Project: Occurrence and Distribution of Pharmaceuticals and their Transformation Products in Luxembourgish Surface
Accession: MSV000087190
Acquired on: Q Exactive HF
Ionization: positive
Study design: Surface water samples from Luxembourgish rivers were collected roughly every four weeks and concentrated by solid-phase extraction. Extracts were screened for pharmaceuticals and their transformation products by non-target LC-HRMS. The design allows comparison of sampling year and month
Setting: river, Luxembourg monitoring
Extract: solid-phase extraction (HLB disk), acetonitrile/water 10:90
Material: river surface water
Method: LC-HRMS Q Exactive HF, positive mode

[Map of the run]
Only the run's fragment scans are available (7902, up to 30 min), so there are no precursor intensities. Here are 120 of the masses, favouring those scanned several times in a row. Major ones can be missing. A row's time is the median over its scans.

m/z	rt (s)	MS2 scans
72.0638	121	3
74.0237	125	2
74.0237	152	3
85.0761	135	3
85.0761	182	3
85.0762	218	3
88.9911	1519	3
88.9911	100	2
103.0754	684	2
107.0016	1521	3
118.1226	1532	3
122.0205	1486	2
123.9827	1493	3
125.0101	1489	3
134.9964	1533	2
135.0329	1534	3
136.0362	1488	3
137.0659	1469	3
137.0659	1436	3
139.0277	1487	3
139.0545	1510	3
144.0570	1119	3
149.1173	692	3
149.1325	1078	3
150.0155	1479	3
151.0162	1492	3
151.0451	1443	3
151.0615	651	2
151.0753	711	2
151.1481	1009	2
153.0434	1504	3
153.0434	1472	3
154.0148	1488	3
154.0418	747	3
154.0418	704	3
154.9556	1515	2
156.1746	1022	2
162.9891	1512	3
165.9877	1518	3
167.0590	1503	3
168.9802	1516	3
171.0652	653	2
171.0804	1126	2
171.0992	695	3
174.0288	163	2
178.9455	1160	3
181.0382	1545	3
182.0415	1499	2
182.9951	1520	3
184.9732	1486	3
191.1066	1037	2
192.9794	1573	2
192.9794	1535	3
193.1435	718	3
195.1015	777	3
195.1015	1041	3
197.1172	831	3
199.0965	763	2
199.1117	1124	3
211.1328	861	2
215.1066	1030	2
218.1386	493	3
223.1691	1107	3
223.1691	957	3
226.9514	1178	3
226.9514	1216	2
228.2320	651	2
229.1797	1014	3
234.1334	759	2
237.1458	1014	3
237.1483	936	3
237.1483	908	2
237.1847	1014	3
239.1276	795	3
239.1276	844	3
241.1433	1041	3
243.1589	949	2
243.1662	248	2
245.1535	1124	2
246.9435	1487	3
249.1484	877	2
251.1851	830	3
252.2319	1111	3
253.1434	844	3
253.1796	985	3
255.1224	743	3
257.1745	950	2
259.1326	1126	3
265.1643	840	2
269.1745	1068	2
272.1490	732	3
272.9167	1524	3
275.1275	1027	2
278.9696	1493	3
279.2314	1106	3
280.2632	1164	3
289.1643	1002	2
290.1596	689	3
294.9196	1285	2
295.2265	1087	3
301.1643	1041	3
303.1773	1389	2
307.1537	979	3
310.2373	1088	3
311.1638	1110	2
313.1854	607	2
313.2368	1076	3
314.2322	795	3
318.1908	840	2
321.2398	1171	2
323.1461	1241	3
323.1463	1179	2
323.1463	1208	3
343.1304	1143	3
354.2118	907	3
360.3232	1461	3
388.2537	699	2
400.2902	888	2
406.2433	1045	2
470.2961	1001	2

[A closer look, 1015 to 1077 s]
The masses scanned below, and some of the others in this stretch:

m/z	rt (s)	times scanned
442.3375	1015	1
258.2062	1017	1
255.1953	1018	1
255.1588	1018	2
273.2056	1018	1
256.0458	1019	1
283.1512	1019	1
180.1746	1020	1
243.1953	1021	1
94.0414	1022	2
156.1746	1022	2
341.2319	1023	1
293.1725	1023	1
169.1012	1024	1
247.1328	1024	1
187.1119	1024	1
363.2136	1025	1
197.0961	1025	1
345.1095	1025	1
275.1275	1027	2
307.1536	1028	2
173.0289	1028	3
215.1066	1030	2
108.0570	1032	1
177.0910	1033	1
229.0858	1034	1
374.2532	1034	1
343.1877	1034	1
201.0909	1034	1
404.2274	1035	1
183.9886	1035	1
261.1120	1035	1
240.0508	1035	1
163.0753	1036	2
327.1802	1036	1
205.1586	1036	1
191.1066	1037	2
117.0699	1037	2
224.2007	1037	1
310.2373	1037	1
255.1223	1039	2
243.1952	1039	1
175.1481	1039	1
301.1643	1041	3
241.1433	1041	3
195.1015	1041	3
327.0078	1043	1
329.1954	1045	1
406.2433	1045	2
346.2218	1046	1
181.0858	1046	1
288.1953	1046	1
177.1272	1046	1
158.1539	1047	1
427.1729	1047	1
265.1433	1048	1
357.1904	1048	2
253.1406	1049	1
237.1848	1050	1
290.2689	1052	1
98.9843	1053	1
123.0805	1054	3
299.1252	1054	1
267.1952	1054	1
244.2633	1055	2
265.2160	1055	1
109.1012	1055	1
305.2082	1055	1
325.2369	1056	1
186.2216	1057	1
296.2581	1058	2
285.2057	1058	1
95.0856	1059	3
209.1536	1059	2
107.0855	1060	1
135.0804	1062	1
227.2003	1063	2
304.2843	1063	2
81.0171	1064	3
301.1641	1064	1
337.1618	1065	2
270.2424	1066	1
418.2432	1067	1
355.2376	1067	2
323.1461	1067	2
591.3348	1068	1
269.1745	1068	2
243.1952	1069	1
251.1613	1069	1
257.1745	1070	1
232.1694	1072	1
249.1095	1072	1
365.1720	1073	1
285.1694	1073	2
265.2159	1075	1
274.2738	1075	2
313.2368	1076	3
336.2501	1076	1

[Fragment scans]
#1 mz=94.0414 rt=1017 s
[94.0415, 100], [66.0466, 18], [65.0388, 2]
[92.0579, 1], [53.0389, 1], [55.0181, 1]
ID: Precursor loses CO to 66.0466. Small ions: 65.0388 C5H5+, 53.0389 C4H5+.

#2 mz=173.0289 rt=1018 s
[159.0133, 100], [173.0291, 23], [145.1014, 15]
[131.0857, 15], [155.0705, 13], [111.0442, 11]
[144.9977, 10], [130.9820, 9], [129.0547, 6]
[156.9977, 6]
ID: Precursor loses C2H4 to 144.9977. Small ions: 111.0442 C6H7O2+.

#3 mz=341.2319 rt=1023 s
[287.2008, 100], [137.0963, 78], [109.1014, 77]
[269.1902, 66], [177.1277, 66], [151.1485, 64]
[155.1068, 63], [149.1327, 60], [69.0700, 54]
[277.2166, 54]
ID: Likely formula C19H32O5 ([M+H]+, ion C19H33O5+).
Peaks: m/z 287.2008 C19H27O2+ (loss of 3 H2O); m/z 277.2166 C18H29O2+ (loss of CH2O2 + H2O); m/z 269.1902 C19H25O+; m/z 177.1277 C12H17O+; m/z 155.1068 C9H15O2+; m/z 151.1485 C11H19+; m/z 149.1327 C11H17+; m/z 137.0963 C9H13O+; m/z 109.1014 C8H13+; m/z 69.0700 C5H9+

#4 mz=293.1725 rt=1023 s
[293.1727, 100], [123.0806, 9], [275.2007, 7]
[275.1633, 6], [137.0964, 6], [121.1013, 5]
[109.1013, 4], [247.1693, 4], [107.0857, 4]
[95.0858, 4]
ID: Likely formula C15H26O4 ([M+Na]+, ion C15H26NaO4+).
Peaks: m/z 293.1727 C15H26NaO4+ precursor; m/z 275.1633 C15H24NaO3+ (loss of H2O); m/z 137.0964 C9H13O+; m/z 123.0806 C8H11O+; m/z 121.1013 C9H13+; m/z 109.1013 C8H13+; m/z 107.0857 C8H11+; m/z 95.0858 C7H11+

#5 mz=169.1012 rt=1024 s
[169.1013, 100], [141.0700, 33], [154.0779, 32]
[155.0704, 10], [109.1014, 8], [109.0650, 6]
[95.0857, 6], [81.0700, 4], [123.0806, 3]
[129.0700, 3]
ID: The ion is C13H13+.
Peaks: m/z 169.1013 C13H13+ precursor; m/z 154.0779 C12H10+•; m/z 141.0700 C11H9+ (loss of C2H4); m/z 129.0700 C10H9+ (loss of C3H4); m/z 81.0700 C6H9+ (loss of C7H4)

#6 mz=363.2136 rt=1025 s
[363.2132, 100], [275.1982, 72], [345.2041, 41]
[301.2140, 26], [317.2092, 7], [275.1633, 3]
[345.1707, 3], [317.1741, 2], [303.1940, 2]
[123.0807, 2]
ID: Comes out with scan 3, and together they fit one molecule, C19H32O5, as [M+H]+ there and [M+Na]+ here. That would make the ion C19H32NaO5+.
Peaks: m/z 363.2132 C19H32NaO5+ precursor; m/z 345.2041 C19H30NaO4+ (loss of H2O); m/z 317.2092 C18H30NaO3+ (loss of CH2O2); m/z 301.2140 C18H30NaO2+ (loss of CH2O3); m/z 275.1982 C16H28NaO2+ (loss of C3H4O3)

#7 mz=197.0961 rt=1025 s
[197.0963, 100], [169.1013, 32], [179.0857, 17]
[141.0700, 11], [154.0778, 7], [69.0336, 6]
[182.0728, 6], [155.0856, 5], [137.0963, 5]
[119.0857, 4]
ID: The ion is C14H13O+.
Peaks: m/z 197.0963 C14H13O+ precursor; m/z 182.0728 C13H10O+•; m/z 179.0857 C14H11+ (loss of H2O); m/z 169.1013 C13H13+ (loss of CO); m/z 155.0856 C12H11+ (loss of C2H2O); m/z 154.0778 C12H10+•; m/z 141.0700 C11H9+ (loss of C3H4O); m/z 69.0336 C4H5O+

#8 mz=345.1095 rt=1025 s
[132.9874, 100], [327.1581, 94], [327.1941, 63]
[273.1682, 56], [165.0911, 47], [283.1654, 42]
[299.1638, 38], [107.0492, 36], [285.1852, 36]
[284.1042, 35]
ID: No confident match or formula.

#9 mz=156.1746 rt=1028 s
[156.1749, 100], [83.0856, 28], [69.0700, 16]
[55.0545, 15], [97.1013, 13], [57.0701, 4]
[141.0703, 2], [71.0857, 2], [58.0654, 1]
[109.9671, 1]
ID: The ion is C10H22N+. Class: Organonitrogen compounds.
Peaks: m/z 156.1749 C10H22N+ precursor; m/z 97.1013 C7H13+ (loss of C3H9N); m/z 83.0856 C6H11+ (loss of C4H11N); m/z 71.0857 C5H11+ (loss of C5H11N); m/z 69.0700 C5H9+ (loss of C5H13N); m/z 58.0654 C3H8N+ (loss of C7H14); m/z 57.0701 C4H9+ (loss of C6H13N); m/z 55.0545 C4H7+

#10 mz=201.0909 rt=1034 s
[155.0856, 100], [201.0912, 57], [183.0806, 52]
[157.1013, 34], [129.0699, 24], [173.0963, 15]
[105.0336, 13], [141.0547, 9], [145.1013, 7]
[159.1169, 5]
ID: The ion is C13H13O2+.
Peaks: m/z 201.0912 C13H13O2+ precursor; m/z 183.0806 C13H11O+ (loss of H2O); m/z 173.0963 C12H13O+ (loss of CO); m/z 157.1013 C12H13+ (loss of CO2); m/z 155.0856 C12H11+ (loss of CH2O2); m/z 145.1013 C11H13+ (loss of C2O2); m/z 129.0699 C10H9+ (loss of C3H4O2); m/z 105.0336 C7H5O+ (loss of C6H8O)

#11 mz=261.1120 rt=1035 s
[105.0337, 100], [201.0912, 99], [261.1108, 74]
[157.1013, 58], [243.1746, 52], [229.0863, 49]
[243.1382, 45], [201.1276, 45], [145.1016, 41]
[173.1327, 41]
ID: The ion is C15H17O4+.
Peaks: m/z 261.1108 C15H17O4+ precursor; m/z 229.0863 C14H13O3+ (loss of CH4O); m/z 201.0912 C13H13O2+ (loss of C2H4O2); m/z 173.1327 C13H17+ (loss of C2O4); m/z 157.1013 C12H13+; m/z 145.1016 C11H13+; m/z 105.0337 C7H5O+

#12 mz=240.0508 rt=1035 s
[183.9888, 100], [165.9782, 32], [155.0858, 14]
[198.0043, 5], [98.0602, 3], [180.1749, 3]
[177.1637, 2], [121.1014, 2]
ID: Likely formula C11H13NOS2 ([M+H]+, ion C11H14NOS2+). Class: Benzothiazoles.
Peaks: m/z 198.0043 C8H8NOS2+ (loss of C3H6); m/z 183.9888 C7H6NOS2+ (loss of C4H8); m/z 165.9782 C7H4NS2+ (loss of C4H10O)

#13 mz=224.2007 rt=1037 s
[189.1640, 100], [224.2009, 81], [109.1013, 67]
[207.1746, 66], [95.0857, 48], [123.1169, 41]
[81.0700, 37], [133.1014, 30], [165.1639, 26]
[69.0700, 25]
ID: The ion is C14H26NO+.
Peaks: m/z 224.2009 C14H26NO+ precursor; m/z 207.1746 C14H23O+ (loss of NH3); m/z 189.1640 C14H21+ (loss of H2O + NH3); m/z 165.1639 C12H21+ (loss of C2H5NO); m/z 123.1169 C9H15+; m/z 109.1013 C8H13+; m/z 95.0857 C7H11+; m/z 81.0700 C6H9+; m/z 69.0700 C5H9+

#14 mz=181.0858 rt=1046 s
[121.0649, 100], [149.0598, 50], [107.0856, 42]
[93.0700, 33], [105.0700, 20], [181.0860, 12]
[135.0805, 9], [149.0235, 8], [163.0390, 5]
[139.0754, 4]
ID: The ion is C10H13O3+.
Peaks: m/z 181.0860 C10H13O3+ precursor; m/z 149.0598 C9H9O2+ (loss of CH4O); m/z 139.0754 C8H11O2+ (loss of C2H2O); m/z 135.0805 C9H11O+ (loss of CH2O2); m/z 121.0649 C8H9O+ (loss of C2H4O2); m/z 107.0856 C8H11+ (loss of C2H2O3); m/z 105.0700 C8H9+ (loss of C2H4O3); m/z 93.0700 C7H9+ (loss of C3H4O3)

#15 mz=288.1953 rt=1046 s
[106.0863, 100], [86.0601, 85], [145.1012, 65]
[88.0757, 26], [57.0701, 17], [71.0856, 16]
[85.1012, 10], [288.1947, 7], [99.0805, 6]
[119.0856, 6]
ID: Best ion formula, uncertain: C18H26NO2+.
Peaks: m/z 288.1947 C18H26NO2+ precursor; m/z 145.1012 C11H13+; m/z 119.0856 C9H11+; m/z 106.0863 C4H12NO2+; m/z 99.0805 C6H11O+; m/z 88.0757 C4H10NO+; m/z 86.0601 C4H8NO+; m/z 85.1012 C6H13+; m/z 71.0856 C5H11+; m/z 57.0701 C4H9+

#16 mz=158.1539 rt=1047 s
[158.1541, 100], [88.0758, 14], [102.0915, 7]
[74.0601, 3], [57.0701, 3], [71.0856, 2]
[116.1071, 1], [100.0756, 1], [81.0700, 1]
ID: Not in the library, but it fragments like Perlargonic acid (CCCCCCCCC(=O)O) offset by -0.9840 = +HN -O. That gives C9H19NO ([M+H]+). Likely change: O replaced by NH (such as acid to amide). The link is tentative.
Peaks: m/z 158.1541 C9H20NO+ precursor; m/z 116.1071 C6H14NO+ (loss of C3H6); m/z 102.0915 C5H12NO+ (loss of C4H8); m/z 100.0756 C5H10NO+ (loss of C4H10); m/z 88.0758 C4H10NO+ (loss of C5H10); m/z 81.0700 C6H9+; m/z 74.0601 C3H8NO+ (loss of C6H12); m/z 71.0856 C5H11+ (loss of C4H9NO); m/z 57.0701 C4H9+

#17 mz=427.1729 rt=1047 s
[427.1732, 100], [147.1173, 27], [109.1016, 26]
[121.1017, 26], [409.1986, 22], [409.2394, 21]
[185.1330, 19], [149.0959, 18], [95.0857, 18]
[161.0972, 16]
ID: Best ion formula, uncertain: C22H28NaO7+.
Peaks: m/z 427.1732 C22H28NaO7+ precursor; m/z 185.1330 C14H17+; m/z 161.0972 C11H13O+; m/z 149.0959 C10H13O+; m/z 147.1173 C11H15+; m/z 121.1017 C9H13+; m/z 109.1016 C8H13+; m/z 95.0857 C7H11+

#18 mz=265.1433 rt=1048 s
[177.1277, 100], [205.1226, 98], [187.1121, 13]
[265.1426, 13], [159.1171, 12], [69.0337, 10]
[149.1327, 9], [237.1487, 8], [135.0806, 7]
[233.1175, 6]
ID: The ion is C15H21O4+. Class: Prenol lipids.
Peaks: m/z 265.1426 C15H21O4+ precursor; m/z 237.1487 C14H21O3+ (loss of CO); m/z 233.1175 C14H17O3+ (loss of CH4O); m/z 205.1226 C13H17O2+ (loss of C2H4O2); m/z 187.1121 C13H15O+ (loss of C2H6O3); m/z 177.1277 C12H17O+ (loss of C3H4O3); m/z 159.1171 C12H15+; m/z 149.1327 C11H17+; m/z 135.0806 C9H11O+; m/z 69.0337 C4H5O+

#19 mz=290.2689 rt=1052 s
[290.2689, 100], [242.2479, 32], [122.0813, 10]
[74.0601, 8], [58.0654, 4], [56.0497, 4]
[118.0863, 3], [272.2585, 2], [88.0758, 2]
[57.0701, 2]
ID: Likely formula C16H35NO3 ([M+H]+, ion C16H36NO3+). Class: Organonitrogen compounds.
Ranked candidates for C16H35NO3 [M+H]+: N,N-bis(2-hydroxyethyl)dodecan-1-amine oxide, CCCCCCCCCCCC[N+]([O-])(CCO)CCO: 0.49; something else: 0.51
Peaks: m/z 290.2689 C16H36NO3+ precursor; m/z 272.2585 C16H34NO2+ (loss of H2O); m/z 242.2479 C15H32NO+ (loss of CH4O2); m/z 122.0813 C4H12NO3+; m/z 118.0863 C5H12NO2+; m/z 88.0758 C4H10NO+; m/z 74.0601 C3H8NO+; m/z 58.0654 C3H8N+; m/z 57.0701 C4H9+; m/z 56.0497 C3H6N+

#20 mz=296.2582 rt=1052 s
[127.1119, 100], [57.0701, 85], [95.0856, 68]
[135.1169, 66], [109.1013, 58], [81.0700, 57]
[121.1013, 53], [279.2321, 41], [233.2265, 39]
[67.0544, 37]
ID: The ion is C18H34NO2+.
Peaks: m/z 279.2321 C18H31O2+ (loss of NH3); m/z 233.2265 C17H29+ (loss of CH5NO2); m/z 135.1169 C10H15+; m/z 127.1119 C8H15O+; m/z 121.1013 C9H13+; m/z 109.1013 C8H13+; m/z 95.0856 C7H11+; m/z 81.0700 C6H9+; m/z 67.0544 C5H7+; m/z 57.0701 C4H9+

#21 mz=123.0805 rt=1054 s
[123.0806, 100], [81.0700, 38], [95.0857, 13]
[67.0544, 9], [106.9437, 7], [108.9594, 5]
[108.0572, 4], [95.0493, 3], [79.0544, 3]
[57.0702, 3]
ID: The ion is C8H11O+. Class: Phenols.
Peaks: m/z 123.0806 C8H11O+ precursor; m/z 108.0572 C7H8O+•; m/z 95.0857 C7H11+ (loss of CO); m/z 95.0493 C6H7O+ (loss of C2H4); m/z 81.0700 C6H9+ (loss of C2H2O); m/z 79.0544 C6H7+ (loss of C2H4O); m/z 67.0544 C5H7+ (loss of C3H4O); m/z 57.0702 C4H9+ (loss of C4H2O)

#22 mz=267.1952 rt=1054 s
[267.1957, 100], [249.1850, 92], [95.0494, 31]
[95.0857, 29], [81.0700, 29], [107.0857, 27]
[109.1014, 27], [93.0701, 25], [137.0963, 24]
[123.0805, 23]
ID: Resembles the [M+H]+ spectrum of FA 18:3;O (m/z 295.2268); the precursor differs by -C2H4. Ion C16H27O3+, neutral C16H26O3. Probably C2H4 fewer (chain two carbons shorter); the site is not known. The link is tentative.
Peaks: m/z 267.1957 C16H27O3+ precursor; m/z 249.1850 C16H25O2+ (loss of H2O); m/z 137.0963 C9H13O+; m/z 123.0805 C8H11O+; m/z 109.1014 C8H13+; m/z 107.0857 C8H11+; m/z 95.0857 C7H11+; m/z 95.0494 C6H7O+; m/z 93.0701 C7H9+; m/z 81.0700 C6H9+

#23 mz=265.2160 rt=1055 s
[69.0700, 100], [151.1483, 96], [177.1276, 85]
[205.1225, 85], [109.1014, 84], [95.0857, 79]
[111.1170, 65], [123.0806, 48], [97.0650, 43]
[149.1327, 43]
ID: The ion is C17H29O2+.
Peaks: m/z 177.1276 C12H17O+ (loss of C5H12O); m/z 151.1483 C11H19+; m/z 149.1327 C11H17+; m/z 123.0806 C8H11O+; m/z 111.1170 C8H15+; m/z 109.1014 C8H13+; m/z 97.0650 C6H9O+; m/z 95.0857 C7H11+; m/z 69.0700 C5H9+

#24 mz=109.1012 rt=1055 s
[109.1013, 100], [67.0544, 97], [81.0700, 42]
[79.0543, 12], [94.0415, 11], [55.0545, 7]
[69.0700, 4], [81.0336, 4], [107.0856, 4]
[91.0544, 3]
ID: The ion is C8H13+.
Peaks: m/z 109.1013 C8H13+ precursor; m/z 81.0700 C6H9+ (loss of C2H4); m/z 79.0543 C6H7+ (loss of C2H6); m/z 69.0700 C5H9+ (loss of C3H4); m/z 67.0544 C5H7+ (loss of C3H6); m/z 55.0545 C4H7+ (loss of C4H6)

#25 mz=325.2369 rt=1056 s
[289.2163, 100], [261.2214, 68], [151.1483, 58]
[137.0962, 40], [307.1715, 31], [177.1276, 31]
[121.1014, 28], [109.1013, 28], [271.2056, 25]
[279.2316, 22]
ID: The ion is C19H33O4+.
Peaks: m/z 289.2163 C19H29O2+ (loss of 2 H2O); m/z 279.2316 C18H31O2+ (loss of CH2O2); m/z 271.2056 C19H27O+ (loss of 3 H2O); m/z 261.2214 C18H29O+ (loss of CH2O2 + H2O); m/z 177.1276 C12H17O+; m/z 151.1483 C11H19+; m/z 137.0962 C9H13O+; m/z 121.1014 C9H13+; m/z 109.1013 C8H13+

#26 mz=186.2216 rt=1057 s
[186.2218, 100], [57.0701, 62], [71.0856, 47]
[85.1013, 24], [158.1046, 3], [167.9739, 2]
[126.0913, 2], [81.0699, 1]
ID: The ion is C12H28N+. Class: Organonitrogen compounds.
Peaks: m/z 186.2218 C12H28N+ precursor; m/z 85.1013 C6H13+; m/z 71.0856 C5H11+; m/z 57.0701 C4H9+

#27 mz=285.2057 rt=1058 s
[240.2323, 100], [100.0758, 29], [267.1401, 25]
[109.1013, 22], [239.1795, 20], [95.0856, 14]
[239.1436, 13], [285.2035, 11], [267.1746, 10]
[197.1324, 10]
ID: Best ion formula, uncertain: C16H29O4+. This ion alone may not settle the call.

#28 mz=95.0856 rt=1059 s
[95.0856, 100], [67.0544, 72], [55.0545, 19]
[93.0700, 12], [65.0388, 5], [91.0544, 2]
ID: The ion is C7H11+.
Peaks: m/z 95.0856 C7H11+ precursor; m/z 67.0544 C5H7+ (loss of C2H4); m/z 65.0388 C5H5+ (loss of C2H6); m/z 55.0545 C4H7+ (loss of C3H4)

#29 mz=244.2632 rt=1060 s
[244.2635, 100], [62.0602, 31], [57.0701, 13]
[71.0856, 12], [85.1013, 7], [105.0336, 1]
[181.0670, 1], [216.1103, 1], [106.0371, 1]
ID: Likely formula C15H33NO ([M+H]+, ion C15H34NO+).
Ranked candidates for C15H33NO [M+H]+: 2-(tridecan-2-ylamino)ethanol, CCCCCCCCCCCC(C)NCCO: 0.16; something else: 0.84
Peaks: m/z 244.2635 C15H34NO+ precursor; m/z 85.1013 C6H13+; m/z 71.0856 C5H11+; m/z 62.0602 C2H8NO+; m/z 57.0701 C4H9+

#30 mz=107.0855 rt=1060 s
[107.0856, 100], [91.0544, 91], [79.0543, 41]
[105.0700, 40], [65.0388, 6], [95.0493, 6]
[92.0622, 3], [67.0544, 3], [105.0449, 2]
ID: The ion is C8H11+.
Peaks: m/z 107.0856 C8H11+ precursor; m/z 91.0544 C7H7+ (loss of CH4); m/z 79.0543 C6H7+ (loss of C2H4); m/z 65.0388 C5H5+ (loss of C3H6)

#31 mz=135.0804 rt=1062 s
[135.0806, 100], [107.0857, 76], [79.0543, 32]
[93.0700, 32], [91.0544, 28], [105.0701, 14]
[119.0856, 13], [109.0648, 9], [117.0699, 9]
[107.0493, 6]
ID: The ion is C9H11O+.
Peaks: m/z 135.0806 C9H11O+ precursor; m/z 117.0699 C9H9+ (loss of H2O); m/z 109.0648 C7H9O+ (loss of C2H2); m/z 107.0857 C8H11+ (loss of CO); m/z 107.0493 C7H7O+ (loss of C2H4); m/z 105.0701 C8H9+ (loss of CH2O); m/z 93.0700 C7H9+ (loss of C2H2O); m/z 91.0544 C7H7+ (loss of C2H4O); m/z 79.0543 C6H7+ (loss of C3H4O)

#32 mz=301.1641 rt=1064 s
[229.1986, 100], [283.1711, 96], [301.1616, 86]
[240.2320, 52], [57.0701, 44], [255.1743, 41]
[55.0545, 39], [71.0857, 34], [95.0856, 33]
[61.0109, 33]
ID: Small ions: 95.0856 C7H11+, 71.0857 C5H11+, 57.0701 C4H9+, 55.0545 C4H7+.

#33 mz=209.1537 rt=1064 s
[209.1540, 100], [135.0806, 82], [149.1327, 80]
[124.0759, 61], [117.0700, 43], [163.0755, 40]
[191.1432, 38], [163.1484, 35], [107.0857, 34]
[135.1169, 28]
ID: The ion is C13H21O2+.
Peaks: m/z 209.1540 C13H21O2+ precursor; m/z 191.1432 C13H19O+ (loss of H2O); m/z 163.1484 C12H19+ (loss of CH2O2); m/z 149.1327 C11H17+ (loss of C2H4O2); m/z 135.1169 C10H15+ (loss of C3H6O2); m/z 135.0806 C9H11O+ (loss of C4H10O); m/z 107.0857 C8H11+

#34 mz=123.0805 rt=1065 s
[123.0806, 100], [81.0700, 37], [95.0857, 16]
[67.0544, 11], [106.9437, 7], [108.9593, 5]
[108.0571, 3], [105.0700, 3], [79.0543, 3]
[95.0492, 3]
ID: Likely formula C8H10O ([M+H]+, ion C8H11O+). Class: Phenols.
Ranked candidates for C8H10O [M+H]+: 3,4-Xylenol, Cc1ccc(O)cc1C: 0.06; 2-Methylbenzyl alcohol, Cc1ccccc1CO: 0.04; 2,4-dimethylphenol, Cc1ccc(O)c(C)c1: 0.04; 4-Ethylphenol, CCc1ccc(O)cc1: 0.04; 2,6-Xylenol, Cc1cccc(C)c1O: 0.04; something else: 0.78
Peaks: m/z 123.0806 C8H11O+ precursor; m/z 105.0700 C8H9+ (loss of H2O); m/z 95.0857 C7H11+ (loss of CO); m/z 95.0492 C6H7O+ (loss of C2H4); m/z 81.0700 C6H9+ (loss of C2H2O); m/z 79.0543 C6H7+ (loss of C2H4O); m/z 67.0544 C5H7+ (loss of C3H4O)

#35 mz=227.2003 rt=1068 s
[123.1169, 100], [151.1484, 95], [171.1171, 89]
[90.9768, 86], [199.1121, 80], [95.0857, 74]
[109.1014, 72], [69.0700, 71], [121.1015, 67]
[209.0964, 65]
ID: The ion is C14H27O2+.
Peaks: m/z 151.1484 C11H19+ (loss of C3H8O2); m/z 123.1169 C9H15+; m/z 121.1015 C9H13+; m/z 109.1014 C8H13+; m/z 95.0857 C7H11+; m/z 69.0700 C5H9+

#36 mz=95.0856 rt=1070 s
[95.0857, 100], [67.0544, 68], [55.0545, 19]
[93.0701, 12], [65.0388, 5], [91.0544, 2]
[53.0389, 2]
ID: The ion is C7H11+.
Peaks: m/z 95.0857 C7H11+ precursor; m/z 67.0544 C5H7+ (loss of C2H4); m/z 65.0388 C5H5+ (loss of C2H6); m/z 55.0545 C4H7+ (loss of C3H4)

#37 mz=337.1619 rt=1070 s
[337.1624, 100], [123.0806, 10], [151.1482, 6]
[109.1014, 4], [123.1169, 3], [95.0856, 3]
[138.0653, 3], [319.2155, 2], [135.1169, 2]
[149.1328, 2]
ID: The ion is C16H26NaO6+. This ion alone may not settle the call.
Peaks: m/z 337.1624 C16H26NaO6+ precursor; m/z 151.1482 C11H19+; m/z 149.1328 C11H17+; m/z 135.1169 C10H15+; m/z 123.1169 C9H15+; m/z 123.0806 C8H11O+; m/z 109.1014 C8H13+; m/z 95.0856 C7H11+

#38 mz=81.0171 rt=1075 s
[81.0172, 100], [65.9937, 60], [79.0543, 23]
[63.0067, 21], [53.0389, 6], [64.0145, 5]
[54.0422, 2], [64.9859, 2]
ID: Precursor loses H2O to 63.0067.

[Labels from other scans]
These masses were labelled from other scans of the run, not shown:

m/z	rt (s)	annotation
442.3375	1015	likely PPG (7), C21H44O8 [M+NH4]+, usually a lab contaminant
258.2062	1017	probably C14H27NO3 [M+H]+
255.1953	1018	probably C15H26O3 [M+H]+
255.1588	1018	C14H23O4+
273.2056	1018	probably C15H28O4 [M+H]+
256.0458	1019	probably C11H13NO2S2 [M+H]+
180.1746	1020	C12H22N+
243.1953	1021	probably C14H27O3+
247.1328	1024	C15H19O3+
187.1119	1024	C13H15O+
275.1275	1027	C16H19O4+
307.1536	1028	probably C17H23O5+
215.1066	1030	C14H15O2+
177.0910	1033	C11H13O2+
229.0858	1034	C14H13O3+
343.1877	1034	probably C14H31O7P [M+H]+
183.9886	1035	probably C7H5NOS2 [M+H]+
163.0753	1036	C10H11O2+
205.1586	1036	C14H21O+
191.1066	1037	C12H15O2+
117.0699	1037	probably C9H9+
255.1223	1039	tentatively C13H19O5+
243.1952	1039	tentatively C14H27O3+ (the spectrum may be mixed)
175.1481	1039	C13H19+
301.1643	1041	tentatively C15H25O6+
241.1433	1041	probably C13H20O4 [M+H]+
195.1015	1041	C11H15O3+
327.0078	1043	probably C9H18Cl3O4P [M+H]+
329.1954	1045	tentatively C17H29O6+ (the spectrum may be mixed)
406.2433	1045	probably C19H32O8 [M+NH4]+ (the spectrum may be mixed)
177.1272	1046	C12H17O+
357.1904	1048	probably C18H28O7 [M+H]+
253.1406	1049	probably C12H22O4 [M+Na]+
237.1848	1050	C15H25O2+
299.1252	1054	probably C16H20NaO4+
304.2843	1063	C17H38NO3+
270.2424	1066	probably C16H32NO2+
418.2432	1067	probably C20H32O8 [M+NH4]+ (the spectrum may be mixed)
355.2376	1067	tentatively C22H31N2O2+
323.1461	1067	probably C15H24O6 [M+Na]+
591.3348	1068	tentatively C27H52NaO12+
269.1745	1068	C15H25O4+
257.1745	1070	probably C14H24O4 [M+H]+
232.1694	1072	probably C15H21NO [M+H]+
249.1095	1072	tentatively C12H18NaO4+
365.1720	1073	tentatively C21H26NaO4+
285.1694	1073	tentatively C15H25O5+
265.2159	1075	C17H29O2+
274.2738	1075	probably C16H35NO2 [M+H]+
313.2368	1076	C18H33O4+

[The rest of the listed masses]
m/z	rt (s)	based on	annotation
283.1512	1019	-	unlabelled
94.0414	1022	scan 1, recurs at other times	unlabelled (perhaps background, or a peak's tail)
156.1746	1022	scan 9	C10H22N+
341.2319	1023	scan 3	probably C19H32O5 [M+H]+
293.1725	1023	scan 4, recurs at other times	probably C15H26O4 [M+Na]+ (perhaps background, or a peak's tail)
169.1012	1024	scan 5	C13H13+
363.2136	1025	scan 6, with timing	probably [M+Na]+ of the molecule that gives 341.2319 (C19H32O5)
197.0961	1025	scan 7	C14H13O+
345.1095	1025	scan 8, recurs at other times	unlabelled (perhaps background, or a peak's tail)
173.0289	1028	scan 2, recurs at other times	unlabelled (perhaps background, or a peak's tail)
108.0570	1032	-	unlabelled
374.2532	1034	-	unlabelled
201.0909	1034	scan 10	C13H13O2+
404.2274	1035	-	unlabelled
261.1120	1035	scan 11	C15H17O4+
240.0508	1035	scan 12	probably C11H13NOS2 [M+H]+
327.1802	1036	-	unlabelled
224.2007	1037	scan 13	C14H26NO+
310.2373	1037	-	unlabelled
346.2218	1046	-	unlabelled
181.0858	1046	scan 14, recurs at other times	C10H13O3+ (perhaps background, or a peak's tail)
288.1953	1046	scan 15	tentatively C18H26NO2+
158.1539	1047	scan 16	probably C9H19NO [M+H]+
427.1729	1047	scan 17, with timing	tentatively C22H28NaO7+, though it may just be [M+K]+ of the molecule that gives 406.2433 (C19H32O8)
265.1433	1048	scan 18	C15H21O4+
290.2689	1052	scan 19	probably C16H35NO3 [M+H]+
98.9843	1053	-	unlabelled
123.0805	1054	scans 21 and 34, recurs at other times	probably C8H10O [M+H]+ (perhaps background, or a peak's tail)
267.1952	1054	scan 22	probably C16H26O3 [M+H]+
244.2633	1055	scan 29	probably C15H33NO [M+H]+
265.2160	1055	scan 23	C17H29O2+
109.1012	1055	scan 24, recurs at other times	C8H13+ (perhaps background, or a peak's tail)
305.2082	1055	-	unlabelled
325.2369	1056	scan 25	C19H33O4+
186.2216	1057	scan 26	C12H28N+
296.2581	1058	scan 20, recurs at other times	C18H34NO2+ (perhaps background, or a peak's tail)
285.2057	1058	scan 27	tentatively C16H29O4+
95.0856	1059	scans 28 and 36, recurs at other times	C7H11+ (perhaps background, or a peak's tail)
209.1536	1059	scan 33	C13H21O2+
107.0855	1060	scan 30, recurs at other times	C8H11+ (perhaps background, or a peak's tail)
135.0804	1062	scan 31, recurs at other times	C9H11O+ (perhaps background, or a peak's tail)
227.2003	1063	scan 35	C14H27O2+
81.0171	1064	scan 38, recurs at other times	unlabelled (perhaps background, or a peak's tail)
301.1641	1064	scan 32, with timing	probably [M+H]+ of the molecule that gives 323.1461 (C15H24O6)
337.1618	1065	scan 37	probably C16H26NaO6+
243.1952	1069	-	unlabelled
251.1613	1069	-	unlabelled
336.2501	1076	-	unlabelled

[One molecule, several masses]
- At 1023 s, 2 masses probably come from one molecule, C19H32O5: 341.2319 [M+H]+ and 363.2136 [M+Na]+.
- At 1067 s, 2 masses probably come from one molecule, C15H24O6: 323.1461 [M+Na]+ and 301.1641 [M+H]+.